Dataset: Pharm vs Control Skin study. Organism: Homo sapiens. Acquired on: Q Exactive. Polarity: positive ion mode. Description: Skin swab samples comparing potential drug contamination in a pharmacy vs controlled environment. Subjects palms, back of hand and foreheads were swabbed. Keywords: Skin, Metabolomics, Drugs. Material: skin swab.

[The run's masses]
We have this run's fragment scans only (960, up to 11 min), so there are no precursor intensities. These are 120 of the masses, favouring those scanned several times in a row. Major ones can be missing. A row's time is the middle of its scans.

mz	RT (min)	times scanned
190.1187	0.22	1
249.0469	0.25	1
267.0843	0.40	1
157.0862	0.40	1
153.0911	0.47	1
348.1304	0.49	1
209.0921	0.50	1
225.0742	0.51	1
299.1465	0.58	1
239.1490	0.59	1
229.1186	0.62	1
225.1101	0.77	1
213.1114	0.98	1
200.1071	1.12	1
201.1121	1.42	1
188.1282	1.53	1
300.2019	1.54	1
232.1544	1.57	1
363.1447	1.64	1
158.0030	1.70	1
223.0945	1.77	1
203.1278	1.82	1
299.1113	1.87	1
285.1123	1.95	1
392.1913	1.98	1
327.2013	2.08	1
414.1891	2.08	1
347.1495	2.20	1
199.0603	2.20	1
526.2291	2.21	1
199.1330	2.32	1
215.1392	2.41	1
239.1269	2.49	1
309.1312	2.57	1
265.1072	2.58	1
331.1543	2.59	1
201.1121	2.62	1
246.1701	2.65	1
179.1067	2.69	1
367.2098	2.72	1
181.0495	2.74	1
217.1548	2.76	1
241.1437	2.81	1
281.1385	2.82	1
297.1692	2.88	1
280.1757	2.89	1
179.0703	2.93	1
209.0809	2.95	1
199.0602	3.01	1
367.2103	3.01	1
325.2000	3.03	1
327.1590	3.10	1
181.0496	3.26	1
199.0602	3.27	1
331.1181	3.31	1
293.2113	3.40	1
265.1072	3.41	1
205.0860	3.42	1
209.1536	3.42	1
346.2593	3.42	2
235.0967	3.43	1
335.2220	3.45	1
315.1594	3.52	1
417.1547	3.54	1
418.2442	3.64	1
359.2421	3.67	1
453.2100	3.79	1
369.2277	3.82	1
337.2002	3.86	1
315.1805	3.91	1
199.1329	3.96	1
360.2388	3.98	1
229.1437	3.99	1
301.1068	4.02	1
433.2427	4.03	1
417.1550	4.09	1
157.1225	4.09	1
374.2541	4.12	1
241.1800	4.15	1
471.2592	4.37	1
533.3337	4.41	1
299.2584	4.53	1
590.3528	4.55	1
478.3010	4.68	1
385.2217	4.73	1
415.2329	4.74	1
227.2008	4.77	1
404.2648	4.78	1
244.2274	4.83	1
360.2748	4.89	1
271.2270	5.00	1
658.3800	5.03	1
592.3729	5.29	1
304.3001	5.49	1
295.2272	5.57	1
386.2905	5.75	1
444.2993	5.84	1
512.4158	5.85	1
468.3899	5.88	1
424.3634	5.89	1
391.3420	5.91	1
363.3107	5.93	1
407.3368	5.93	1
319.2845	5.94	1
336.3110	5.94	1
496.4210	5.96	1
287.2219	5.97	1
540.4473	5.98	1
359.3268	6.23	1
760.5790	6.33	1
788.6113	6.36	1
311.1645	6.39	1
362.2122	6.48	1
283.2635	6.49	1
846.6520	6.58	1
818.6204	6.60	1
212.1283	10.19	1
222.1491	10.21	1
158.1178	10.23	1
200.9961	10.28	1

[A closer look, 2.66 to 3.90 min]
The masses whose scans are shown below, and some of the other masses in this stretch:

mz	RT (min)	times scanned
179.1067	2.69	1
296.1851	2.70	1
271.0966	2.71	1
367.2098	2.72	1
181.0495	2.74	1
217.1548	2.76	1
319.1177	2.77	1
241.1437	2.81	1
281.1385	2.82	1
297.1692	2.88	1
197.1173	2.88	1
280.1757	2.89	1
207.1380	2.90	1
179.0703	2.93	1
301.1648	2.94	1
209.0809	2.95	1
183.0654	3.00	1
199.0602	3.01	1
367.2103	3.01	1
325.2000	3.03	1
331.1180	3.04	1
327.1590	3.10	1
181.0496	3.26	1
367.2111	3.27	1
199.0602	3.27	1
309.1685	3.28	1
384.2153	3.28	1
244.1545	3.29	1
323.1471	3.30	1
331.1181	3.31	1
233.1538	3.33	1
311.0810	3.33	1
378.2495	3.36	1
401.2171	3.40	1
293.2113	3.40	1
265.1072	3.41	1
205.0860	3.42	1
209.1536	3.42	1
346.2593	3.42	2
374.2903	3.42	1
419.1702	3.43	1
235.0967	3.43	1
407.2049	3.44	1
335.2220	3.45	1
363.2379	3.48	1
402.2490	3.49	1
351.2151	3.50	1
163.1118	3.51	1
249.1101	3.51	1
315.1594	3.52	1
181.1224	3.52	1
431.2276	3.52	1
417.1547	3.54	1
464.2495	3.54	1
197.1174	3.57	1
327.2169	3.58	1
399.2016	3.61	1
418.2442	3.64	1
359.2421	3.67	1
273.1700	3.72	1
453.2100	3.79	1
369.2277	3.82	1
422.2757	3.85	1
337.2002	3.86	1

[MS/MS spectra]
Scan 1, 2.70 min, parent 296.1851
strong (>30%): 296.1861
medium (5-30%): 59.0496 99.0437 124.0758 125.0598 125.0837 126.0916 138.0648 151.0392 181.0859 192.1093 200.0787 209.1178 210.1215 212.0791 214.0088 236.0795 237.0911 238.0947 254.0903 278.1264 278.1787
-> Best ion formula, uncertain: C16H26NO4+.

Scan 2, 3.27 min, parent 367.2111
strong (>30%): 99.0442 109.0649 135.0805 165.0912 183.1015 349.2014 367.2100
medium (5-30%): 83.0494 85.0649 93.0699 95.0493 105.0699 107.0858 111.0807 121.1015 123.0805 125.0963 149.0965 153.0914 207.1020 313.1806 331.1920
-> Likely formula C20H30O6 ([M+H]+, ion C20H31O6+).
Peak assignments:
367.2100 C20H31O6+ (precursor)
349.2014 C20H29O5+ (loss of H2O)
313.1806 C20H25O3+ (loss of 3 H2O)
207.1020 C12H15O3+
183.1015 C10H15O3+
165.0912 C10H13O2+
153.0914 C9H13O2+
149.0965 C10H13O+
135.0805 C9H11O+
125.0963 C8H13O+
123.0805 C8H11O+
121.1015 C9H13+
111.0807 C7H11O+
109.0649 C7H9O+
107.0858 C8H11+
105.0699 C8H9+
99.0442 C5H7O2+
95.0493 C6H7O+
93.0699 C7H9+
85.0649 C5H9O+
83.0494 C5H7O+

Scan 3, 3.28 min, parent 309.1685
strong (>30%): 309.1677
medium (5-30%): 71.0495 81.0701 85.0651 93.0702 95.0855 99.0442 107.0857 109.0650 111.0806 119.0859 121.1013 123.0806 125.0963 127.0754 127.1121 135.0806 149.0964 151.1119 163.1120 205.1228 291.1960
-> Low-mass fragments fit 163.1120 C11H15O+, 151.1119 C10H15O+, 149.0964 C10H13O+, 135.0806 C9H11O+, 127.1121 C8H15O+, 127.0754 C7H11O2+, 125.0963 C8H13O+, 123.0806 C8H11O+, 121.1013 C9H13+, 119.0859 C9H11+, 111.0806 C7H11O+, 109.0650 C7H9O+, 107.0857 C8H11+, 99.0442 C5H7O2+, 95.0855 C7H11+, 93.0702 C7H9+, 85.0651 C5H9O+, 81.0701 C6H9+, 71.0495 C4H7O+.

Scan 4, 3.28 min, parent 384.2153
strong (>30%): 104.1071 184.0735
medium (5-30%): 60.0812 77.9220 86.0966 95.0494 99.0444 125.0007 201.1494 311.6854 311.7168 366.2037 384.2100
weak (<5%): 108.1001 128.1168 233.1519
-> Tentatively the lipid LPC 8:0 (C16H34NO7P, [M+H]+).
Peak assignments:
366.2037 C16H33NO6P+ (loss of H2O)
201.1494 C11H21O3+
184.0735 C5H15NO4P+
125.0007 C2H6O4P+
104.1071 C5H14NO+
99.0444 C5H7O2+
95.0494 C6H7O+
86.0966 C5H12N+
60.0812 C3H10N+

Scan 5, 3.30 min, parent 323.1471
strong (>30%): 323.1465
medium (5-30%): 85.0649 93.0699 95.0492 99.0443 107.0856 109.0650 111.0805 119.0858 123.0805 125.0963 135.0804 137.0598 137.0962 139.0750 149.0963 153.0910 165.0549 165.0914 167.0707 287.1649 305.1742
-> Best ion formula, uncertain: C15H24NaO6+. This ion alone may not settle the call.
Peak assignments:
323.1465 C15H24NaO6+ (precursor)
167.0707 C9H11O3+
165.0914 C10H13O2+
165.0549 C9H9O3+
153.0910 C9H13O2+
149.0963 C10H13O+
139.0750 C8H11O2+
137.0962 C9H13O+
137.0598 C8H9O2+
135.0804 C9H11O+
125.0963 C8H13O+
123.0805 C8H11O+
119.0858 C9H11+
111.0805 C7H11O+
109.0650 C7H9O+
107.0856 C8H11+
99.0443 C5H7O2+
95.0492 C6H7O+
93.0699 C7H9+
85.0649 C5H9O+

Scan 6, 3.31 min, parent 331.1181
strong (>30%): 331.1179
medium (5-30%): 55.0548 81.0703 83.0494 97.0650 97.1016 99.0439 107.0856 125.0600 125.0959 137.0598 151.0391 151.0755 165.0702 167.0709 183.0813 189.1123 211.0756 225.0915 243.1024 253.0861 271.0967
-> Best ion formula, uncertain: C18H19O6+.
Peak assignments:
331.1179 C18H19O6+ (precursor)
271.0967 C16H15O4+ (loss of C2H4O2)
253.0861 C16H13O3+ (loss of C2H6O3)
243.1024 C15H15O3+ (loss of C3H4O3)
225.0915 C15H13O2+
211.0756 C14H11O2+
183.0813 C13H11O+
167.0709 C9H11O3+
165.0702 C13H9+
151.0755 C9H11O2+
151.0391 C8H7O3+
137.0598 C8H9O2+
125.0959 C8H13O+
125.0600 C7H9O2+
107.0856 C8H11+
99.0439 C5H7O2+
97.1016 C7H13+
97.0650 C6H9O+
83.0494 C5H7O+
81.0703 C6H9+
55.0548 C4H7+

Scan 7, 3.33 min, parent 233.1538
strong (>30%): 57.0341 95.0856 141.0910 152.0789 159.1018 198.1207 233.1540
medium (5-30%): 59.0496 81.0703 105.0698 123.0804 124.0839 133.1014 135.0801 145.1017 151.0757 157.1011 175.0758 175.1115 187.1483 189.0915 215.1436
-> Best ion formula, uncertain: C15H21O2+.
Peak assignments:
233.1540 C15H21O2+ (precursor)
215.1436 C15H19O+ (loss of H2O)
189.0915 C12H13O2+ (loss of C3H8)
187.1483 C14H19+ (loss of CH2O2)
175.1115 C12H15O+ (loss of C3H6O)
175.0758 C11H11O2+ (loss of C4H10)
157.1011 C12H13+ (loss of C3H8O2)
151.0757 C9H11O2+ (loss of C6H10)
145.1017 C11H13+ (loss of C4H8O2)
141.0910 C8H13O2+ (loss of C7H8)
135.0801 C9H11O+ (loss of C6H10O)
133.1014 C10H13+
123.0804 C8H11O+
105.0698 C8H9+
95.0856 C7H11+
81.0703 C6H9+
59.0496 C3H7O+
57.0341 C3H5O+

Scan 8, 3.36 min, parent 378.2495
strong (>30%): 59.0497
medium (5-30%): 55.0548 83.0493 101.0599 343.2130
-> Likely formula C18H32O7 ([M+NH4]+, ion C18H36NO7+).
Peak assignments:
101.0599 C5H9O2+
83.0493 C5H7O+
59.0497 C3H7O+
55.0548 C4H7+

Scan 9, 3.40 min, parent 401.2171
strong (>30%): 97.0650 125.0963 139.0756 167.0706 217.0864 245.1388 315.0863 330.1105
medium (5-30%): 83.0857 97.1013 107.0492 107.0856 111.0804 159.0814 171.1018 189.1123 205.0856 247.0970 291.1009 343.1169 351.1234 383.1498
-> Best ion formula, uncertain: C20H33O8+. This spectrum alone may not be enough to confirm it.
Peak assignments:
245.1388 C12H21O5+
217.0864 C13H13O3+
205.0856 C12H13O3+
189.1123 C9H17O4+
171.1018 C9H15O3+
167.0706 C9H11O3+
159.0814 C11H11O+
139.0756 C8H11O2+
125.0963 C8H13O+
111.0804 C7H11O+
107.0856 C8H11+
107.0492 C7H7O+
97.1013 C7H13+
97.0650 C6H9O+
83.0857 C6H11+

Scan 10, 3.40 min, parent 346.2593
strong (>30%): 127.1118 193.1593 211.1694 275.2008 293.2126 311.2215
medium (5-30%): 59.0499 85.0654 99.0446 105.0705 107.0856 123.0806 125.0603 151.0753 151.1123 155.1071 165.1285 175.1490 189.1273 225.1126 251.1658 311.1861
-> Likely formula C18H32O5 ([M+NH4]+, ion C18H36NO5+).
Peak assignments:
311.2215 C18H31O4+ (loss of H2O + NH3)
275.2008 C18H27O2+
211.1694 C13H23O2+
189.1273 C13H17O+
175.1490 C13H19+
165.1285 C11H17O+
155.1071 C9H15O2+
151.1123 C10H15O+
151.0753 C9H11O2+
127.1118 C8H15O+
125.0603 C7H9O2+
123.0806 C8H11O+
107.0856 C8H11+
105.0705 C8H9+
99.0446 C5H7O2+
85.0654 C5H9O+
59.0499 C3H7O+

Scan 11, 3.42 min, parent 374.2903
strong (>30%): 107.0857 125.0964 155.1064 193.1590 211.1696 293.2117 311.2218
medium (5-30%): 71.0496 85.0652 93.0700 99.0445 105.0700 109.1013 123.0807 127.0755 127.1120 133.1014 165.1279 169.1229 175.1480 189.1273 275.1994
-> Best ion formula, uncertain: C20H40NO5+. This ion alone may not settle the call.
Peak assignments:
311.2218 C18H31O4+
293.2117 C18H29O3+
211.1696 C13H23O2+
193.1590 C13H21O+
189.1273 C13H17O+
175.1480 C13H19+
169.1229 C10H17O2+
165.1279 C11H17O+
155.1064 C9H15O2+
133.1014 C10H13+
127.1120 C8H15O+
127.0755 C7H11O2+
125.0964 C8H13O+
123.0807 C8H11O+
109.1013 C8H13+
107.0857 C8H11+
105.0700 C8H9+
99.0445 C5H7O2+
93.0700 C7H9+
85.0652 C5H9O+
71.0496 C4H7O+

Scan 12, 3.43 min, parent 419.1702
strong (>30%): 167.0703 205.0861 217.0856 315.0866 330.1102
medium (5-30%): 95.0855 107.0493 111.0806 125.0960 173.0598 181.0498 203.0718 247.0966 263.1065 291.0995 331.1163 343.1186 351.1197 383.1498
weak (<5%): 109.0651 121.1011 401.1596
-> [M+H]+ of C22H26O8; best candidate, uncertain: syringaresinol, COc1cc(C2OCC3C(c4cc(OC)c(O)c(OC)c4)OCC23)cc(OC)c1O.
Structure candidates for C22H26O8 [M+H]+, most likely first:
syringaresinol, COc1cc(C2OCC3C(c4cc(OC)c(O)c(OC)c4)OCC23)cc(OC)c1O, p=56%
something else, p=44%
Peak assignments:
401.1596 C22H25O7+ (loss of H2O)
383.1498 C22H23O6+ (loss of 2 H2O)
343.1186 C19H19O6+ (loss of C3H8O2)
330.1102 C18H18O6+•
315.0866 C17H15O6+
247.0966 C14H15O4+
217.0856 C13H13O3+
205.0861 C12H13O3+
181.0498 C9H9O4+
173.0598 C11H9O2+
167.0703 C9H11O3+
125.0960 C8H13O+
121.1011 C9H13+
111.0806 C7H11O+
109.0651 C7H9O+
107.0493 C7H7O+
95.0855 C7H11+

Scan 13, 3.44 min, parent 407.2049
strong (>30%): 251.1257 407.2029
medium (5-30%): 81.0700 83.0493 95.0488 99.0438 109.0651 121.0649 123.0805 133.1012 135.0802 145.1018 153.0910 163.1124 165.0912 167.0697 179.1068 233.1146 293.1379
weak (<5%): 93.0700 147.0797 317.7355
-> Best ion formula, uncertain: C20H32NaO7+. This scan alone may not settle the call.
Peak assignments:
407.2029 C20H32NaO7+ (precursor)
293.1379 C16H21O5+
251.1257 C12H20NaO4+
233.1146 C12H18NaO3+
179.1068 C11H15O2+
167.0697 C9H11O3+
165.0912 C10H13O2+
163.1124 C11H15O+
153.0910 C9H13O2+
147.0797 C10H11O+
145.1018 C11H13+
135.0802 C9H11O+
133.1012 C10H13+
123.0805 C8H11O+
121.0649 C8H9O+
109.0651 C7H9O+
99.0438 C5H7O2+
95.0488 C6H7O+
93.0700 C7H9+
83.0493 C5H7O+
81.0700 C6H9+

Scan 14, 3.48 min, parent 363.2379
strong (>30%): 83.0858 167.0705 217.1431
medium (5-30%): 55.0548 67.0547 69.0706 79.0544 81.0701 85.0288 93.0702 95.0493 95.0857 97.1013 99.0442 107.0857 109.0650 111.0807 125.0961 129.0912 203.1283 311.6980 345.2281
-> Best ion formula, uncertain: C18H35O7+.
Peak assignments:
345.2281 C18H33O6+ (loss of H2O)
217.1431 C11H21O4+
203.1283 C10H19O4+
167.0705 C9H11O3+
129.0912 C7H13O2+
125.0961 C8H13O+
111.0807 C7H11O+
109.0650 C7H9O+
107.0857 C8H11+
99.0442 C5H7O2+
97.1013 C7H13+
95.0857 C7H11+
95.0493 C6H7O+
93.0702 C7H9+
85.0288 C4H5O2+
83.0858 C6H11+
81.0701 C6H9+
79.0544 C6H7+
69.0706 C5H9+
67.0547 C5H7+
55.0548 C4H7+

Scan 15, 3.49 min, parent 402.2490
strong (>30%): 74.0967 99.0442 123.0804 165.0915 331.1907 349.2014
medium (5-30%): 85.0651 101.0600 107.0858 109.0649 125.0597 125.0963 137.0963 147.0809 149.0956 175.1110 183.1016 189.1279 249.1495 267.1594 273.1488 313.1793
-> Best ion formula, uncertain: C20H36NO7+. This scan alone may not settle the call.
Peak assignments:
349.2014 C20H29O5+ (loss of 2 H2O + NH3)
331.1907 C20H27O4+
313.1793 C20H25O3+
273.1488 C17H21O3+
267.1594 C15H23O4+
189.1279 C13H17O+
183.1016 C10H15O3+
175.1110 C12H15O+
165.0915 C10H13O2+
149.0956 C10H13O+
147.0809 C10H11O+
137.0963 C9H13O+
125.0963 C8H13O+
125.0597 C7H9O2+
123.0804 C8H11O+
109.0649 C7H9O+
107.0858 C8H11+
101.0600 C5H9O2+
99.0442 C5H7O2+
85.0651 C5H9O+

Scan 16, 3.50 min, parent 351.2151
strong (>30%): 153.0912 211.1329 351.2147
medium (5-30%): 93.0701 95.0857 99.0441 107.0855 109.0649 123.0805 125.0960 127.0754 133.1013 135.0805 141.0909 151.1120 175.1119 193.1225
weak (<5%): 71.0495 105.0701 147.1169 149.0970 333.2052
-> Appears at about the same time as scan 10, and the two masses fit one molecule, C18H32O5, as [M+NH4]+ there and [M+Na]+ here. C18H32O5, [M+Na]+: FA 18:2;O3 or an isomer (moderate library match). The places of the oxygens and of any double bond are not determined. (fatty acid).
Peak assignments:
351.2147 C18H32NaO5+ (precursor)
211.1329 C12H19O3+
193.1225 C12H17O2+
175.1119 C12H15O+
153.0912 C9H13O2+
151.1120 C10H15O+
149.0970 C10H13O+
135.0805 C9H11O+
133.1013 C10H13+
123.0805 C8H11O+
99.0441 C5H7O2+
95.0857 C7H11+
93.0701 C7H9+

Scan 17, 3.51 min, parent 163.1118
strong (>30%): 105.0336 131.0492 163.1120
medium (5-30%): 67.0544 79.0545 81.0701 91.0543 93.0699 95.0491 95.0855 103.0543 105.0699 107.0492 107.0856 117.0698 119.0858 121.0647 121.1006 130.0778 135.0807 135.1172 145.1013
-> Composition C11H15O+; not identified further.
Structure candidates for C11H16O2 [M+H-H2O]+, most likely first:
Dihydroactinidiolide, CC1(C)CCCC2(C)OC(=O)C=C12, p=4%
3-hydroxy-3,7-dimethyl-2,3a,4,7a-tetrahydro-1H-inden-5-one, CC1=CC(=O)CC2C1CCC2(C)O, p=4%
CCC(O)C=CC=CC=CC(C)=O (in silico), p=3%
something else, p=89%
Peak assignments:
163.1120 C11H15O+ (precursor)
145.1013 C11H13+ (loss of H2O)
135.1172 C10H15+ (loss of CO)
135.0807 C9H11O+ (loss of C2H4)
121.1006 C9H13+ (loss of C2H2O)
121.0647 C8H9O+ (loss of C3H6)
119.0858 C9H11+ (loss of C2H4O)
117.0698 C9H9+ (loss of C2H6O)
107.0856 C8H11+ (loss of C3H4O)
107.0492 C7H7O+ (loss of C4H8)
105.0699 C8H9+ (loss of C3H6O)
105.0336 C7H5O+ (loss of C4H10)
103.0543 C8H7+ (loss of C3H8O)
95.0855 C7H11+ (loss of C4H4O)
95.0491 C6H7O+ (loss of C5H8)
93.0699 C7H9+ (loss of C4H6O)
91.0543 C7H7+ (loss of C4H8O)
81.0701 C6H9+ (loss of C5H6O)
79.0545 C6H7+ (loss of C5H8O)
67.0544 C5H7+ (loss of C6H8O)

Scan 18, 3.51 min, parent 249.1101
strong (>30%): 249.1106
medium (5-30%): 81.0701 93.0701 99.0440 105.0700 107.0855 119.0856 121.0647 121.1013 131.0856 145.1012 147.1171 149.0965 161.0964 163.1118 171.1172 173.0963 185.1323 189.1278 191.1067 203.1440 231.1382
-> Likely formula C12H18O4 ([M+Na]+, ion C12H18NaO4+).
Peak assignments:
249.1106 C12H18NaO4+ (precursor)
191.1067 C12H15O2+
173.0963 C12H13O+
163.1118 C11H15O+ (loss of CH3NaO3)
161.0964 C11H13O+
149.0965 C10H13O+
147.1171 C11H15+
145.1012 C11H13+
131.0856 C10H11+
121.1013 C9H13+
121.0647 C8H9O+
119.0856 C9H11+
107.0855 C8H11+
105.0700 C8H9+
99.0440 C5H7O2+
93.0701 C7H9+
81.0701 C6H9+

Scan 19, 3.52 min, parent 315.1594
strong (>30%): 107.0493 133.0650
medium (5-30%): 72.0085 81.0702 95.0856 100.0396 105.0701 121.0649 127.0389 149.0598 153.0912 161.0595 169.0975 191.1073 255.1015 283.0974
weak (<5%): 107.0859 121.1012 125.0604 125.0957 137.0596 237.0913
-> Tentatively Platyphyllonol, O=C(CCc1ccc(O)cc1)CC(O)CCc1ccc(O)cc1 or a related isomer (C19H22O4, [M+H]+).
Structure candidates for C19H22O4 [M+H]+, most likely first:
Platyphyllonol, O=C(CCc1ccc(O)cc1)CC(O)CCc1ccc(O)cc1, p=15%
something else, p=85%
Peak assignments:
255.1015 C16H15O3+ (loss of C3H8O)
237.0913 C16H13O2+
191.1073 C12H15O2+
161.0595 C10H9O2+
153.0912 C9H13O2+
149.0598 C9H9O2+
137.0596 C8H9O2+
133.0650 C9H9O+
127.0389 C6H7O3+
125.0957 C8H13O+
125.0604 C7H9O2+
121.1012 C9H13+
121.0649 C8H9O+
107.0859 C8H11+
107.0493 C7H7O+
105.0701 C8H9+
95.0856 C7H11+
81.0702 C6H9+

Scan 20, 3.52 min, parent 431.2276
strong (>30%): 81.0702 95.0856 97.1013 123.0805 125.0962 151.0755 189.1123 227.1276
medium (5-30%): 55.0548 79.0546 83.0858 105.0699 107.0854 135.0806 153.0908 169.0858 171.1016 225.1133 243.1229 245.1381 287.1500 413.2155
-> Best ion formula, uncertain: C21H35O9+.
Peak assignments:
287.1500 C14H23O6+
245.1381 C12H21O5+
243.1229 C12H19O5+
227.1276 C12H19O4+
225.1133 C12H17O4+
189.1123 C9H17O4+
171.1016 C9H15O3+
169.0858 C9H13O3+
153.0908 C9H13O2+
151.0755 C9H11O2+
135.0806 C9H11O+
125.0962 C8H13O+
123.0805 C8H11O+
107.0854 C8H11+
105.0699 C8H9+
97.1013 C7H13+
95.0856 C7H11+
83.0858 C6H11+
81.0702 C6H9+
79.0546 C6H7+
55.0548 C4H7+

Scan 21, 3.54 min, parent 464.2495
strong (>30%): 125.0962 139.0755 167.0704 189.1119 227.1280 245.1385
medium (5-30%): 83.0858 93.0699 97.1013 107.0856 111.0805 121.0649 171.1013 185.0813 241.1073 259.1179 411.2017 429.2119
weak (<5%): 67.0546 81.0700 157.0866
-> Best ion formula, uncertain: C21H38NO10+.
Peak assignments:
429.2119 C21H33O9+ (loss of H2O + NH3)
411.2017 C21H31O8+ (loss of 2 H2O + NH3)
259.1179 C12H19O6+
245.1385 C12H21O5+
241.1073 C12H17O5+
227.1280 C12H19O4+
189.1119 C9H17O4+
185.0813 C9H13O4+
171.1013 C9H15O3+
167.0704 C9H11O3+
157.0866 C8H13O3+
139.0755 C8H11O2+
125.0962 C8H13O+
121.0649 C8H9O+
111.0805 C7H11O+
107.0856 C8H11+
97.1013 C7H13+
93.0699 C7H9+
83.0858 C6H11+
81.0700 C6H9+
67.0546 C5H7+

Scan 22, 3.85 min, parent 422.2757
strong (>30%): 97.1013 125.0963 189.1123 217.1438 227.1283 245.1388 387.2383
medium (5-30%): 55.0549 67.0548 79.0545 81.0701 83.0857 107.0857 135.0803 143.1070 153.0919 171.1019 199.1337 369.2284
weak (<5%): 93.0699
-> Best ion formula, uncertain: C20H40NO8+.
Peak assignments:
387.2383 C20H35O7+ (loss of H2O + NH3)
369.2284 C20H33O6+ (loss of 2 H2O + NH3)
245.1388 C12H21O5+
227.1283 C12H19O4+
217.1438 C11H21O4+
199.1337 C11H19O3+
189.1123 C9H17O4+
171.1019 C9H15O3+
153.0919 C9H13O2+
143.1070 C8H15O2+
135.0803 C9H11O+
125.0963 C8H13O+
107.0857 C8H11+
97.1013 C7H13+
93.0699 C7H9+
83.0857 C6H11+
81.0701 C6H9+
79.0545 C6H7+
67.0548 C5H7+
55.0549 C4H7+

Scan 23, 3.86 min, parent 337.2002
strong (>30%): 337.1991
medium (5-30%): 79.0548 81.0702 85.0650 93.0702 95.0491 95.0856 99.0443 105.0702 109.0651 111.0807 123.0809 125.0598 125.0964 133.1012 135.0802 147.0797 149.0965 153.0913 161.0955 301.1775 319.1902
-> Losses from the precursor: H2O to 319.1902. Formula candidates: C19H29O5+ 0.69. Under C19H29O5+: assigned ions: 319.1902 C19H27O4+, 161.0955 C11H13O+, 153.0913 C9H13O2+, 149.0965 C10H13O+, 147.0797 C10H11O+, 135.0802 C9H11O+, 133.1012 C10H13+, 125.0964 C8H13O+, 125.0598 C7H9O2+, 123.0809 C8H11O+, 111.0807 C7H11O+, 109.0651 C7H9O+, 105.0702 C8H9+, 99.0443 C5H7O2+, 95.0856 C7H11+, 95.0491 C6H7O+, 93.0702 C7H9+, 85.0650 C5H9O+, 81.0702 C6H9+, 79.0548 C6H7+. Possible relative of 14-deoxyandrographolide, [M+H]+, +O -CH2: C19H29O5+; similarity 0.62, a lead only.

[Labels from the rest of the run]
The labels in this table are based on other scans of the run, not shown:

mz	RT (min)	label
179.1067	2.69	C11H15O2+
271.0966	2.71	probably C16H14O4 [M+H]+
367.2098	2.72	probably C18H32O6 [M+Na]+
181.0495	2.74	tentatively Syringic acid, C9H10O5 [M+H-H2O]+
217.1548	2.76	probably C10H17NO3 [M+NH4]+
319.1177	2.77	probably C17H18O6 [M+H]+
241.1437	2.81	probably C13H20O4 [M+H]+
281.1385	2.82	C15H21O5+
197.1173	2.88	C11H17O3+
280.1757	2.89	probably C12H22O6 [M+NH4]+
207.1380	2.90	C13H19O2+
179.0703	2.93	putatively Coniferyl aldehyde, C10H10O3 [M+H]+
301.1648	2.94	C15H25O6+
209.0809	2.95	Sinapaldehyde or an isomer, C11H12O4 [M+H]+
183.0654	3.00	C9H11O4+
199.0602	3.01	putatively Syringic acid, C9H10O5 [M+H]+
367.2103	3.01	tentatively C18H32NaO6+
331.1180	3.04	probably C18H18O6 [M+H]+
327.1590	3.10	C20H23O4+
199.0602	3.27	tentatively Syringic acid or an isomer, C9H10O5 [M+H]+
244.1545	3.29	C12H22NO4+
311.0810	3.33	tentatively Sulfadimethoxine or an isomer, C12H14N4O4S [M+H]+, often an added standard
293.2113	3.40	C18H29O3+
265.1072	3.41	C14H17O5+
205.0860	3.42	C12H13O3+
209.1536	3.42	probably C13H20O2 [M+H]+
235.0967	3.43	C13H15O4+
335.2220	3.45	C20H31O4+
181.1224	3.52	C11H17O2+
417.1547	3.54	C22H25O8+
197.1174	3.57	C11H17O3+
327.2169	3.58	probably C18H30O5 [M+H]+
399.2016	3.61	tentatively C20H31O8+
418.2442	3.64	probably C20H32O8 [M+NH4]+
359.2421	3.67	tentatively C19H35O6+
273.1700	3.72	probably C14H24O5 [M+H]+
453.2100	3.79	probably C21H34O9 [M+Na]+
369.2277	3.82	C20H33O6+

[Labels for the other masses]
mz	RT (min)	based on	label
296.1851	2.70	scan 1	tentatively C16H26NO4+
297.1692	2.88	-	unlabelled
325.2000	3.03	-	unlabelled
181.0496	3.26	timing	probably [M+H-H2O]+ of the molecule that gives 199.0602 (tentatively Syringic acid or an isomer)
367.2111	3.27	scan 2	probably C20H30O6 [M+H]+
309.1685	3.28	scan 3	unlabelled
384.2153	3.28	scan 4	tentatively LPC 8:0, C16H34NO7P [M+H]+
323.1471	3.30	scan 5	tentatively C15H24NaO6+
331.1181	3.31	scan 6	tentatively C18H19O6+
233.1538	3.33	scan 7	tentatively C15H21O2+
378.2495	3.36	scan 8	probably C18H32O7 [M+NH4]+
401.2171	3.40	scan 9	tentatively C20H33O8+
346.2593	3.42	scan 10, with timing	probably [M+NH4]+ of the molecule that gives 351.2151 (tentatively FA 18:2;O3 or an isomer)
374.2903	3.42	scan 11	tentatively C20H40NO5+
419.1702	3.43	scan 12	tentatively syringaresinol, C22H26O8 [M+H]+
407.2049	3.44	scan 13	tentatively C20H32NaO7+
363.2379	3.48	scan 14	tentatively C18H35O7+
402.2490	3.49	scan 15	tentatively C20H36NO7+
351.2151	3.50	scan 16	tentatively FA 18:2;O3 or an isomer, C18H32O5 [M+Na]+
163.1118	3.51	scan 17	C11H15O+
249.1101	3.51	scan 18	probably C12H18O4 [M+Na]+
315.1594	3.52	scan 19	tentatively Platyphyllonol or an isomer, C19H22O4 [M+H]+
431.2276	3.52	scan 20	tentatively C21H35O9+
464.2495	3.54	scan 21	tentatively C21H38NO10+
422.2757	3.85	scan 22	tentatively C20H40NO8+
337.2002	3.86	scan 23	unlabelled

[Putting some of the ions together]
- At 3.27 min, 2 masses probably come from one molecule, tentatively Syringic acid or an isomer (C9H10O5): 199.0602 [M+H]+ and 181.0496 [M+H-H2O]+.
- At 3.50 min, 2 masses probably come from one molecule, tentatively FA 18:2;O3 or an isomer (C18H32O5): 351.2151 [M+Na]+ and 346.2593 [M+NH4]+.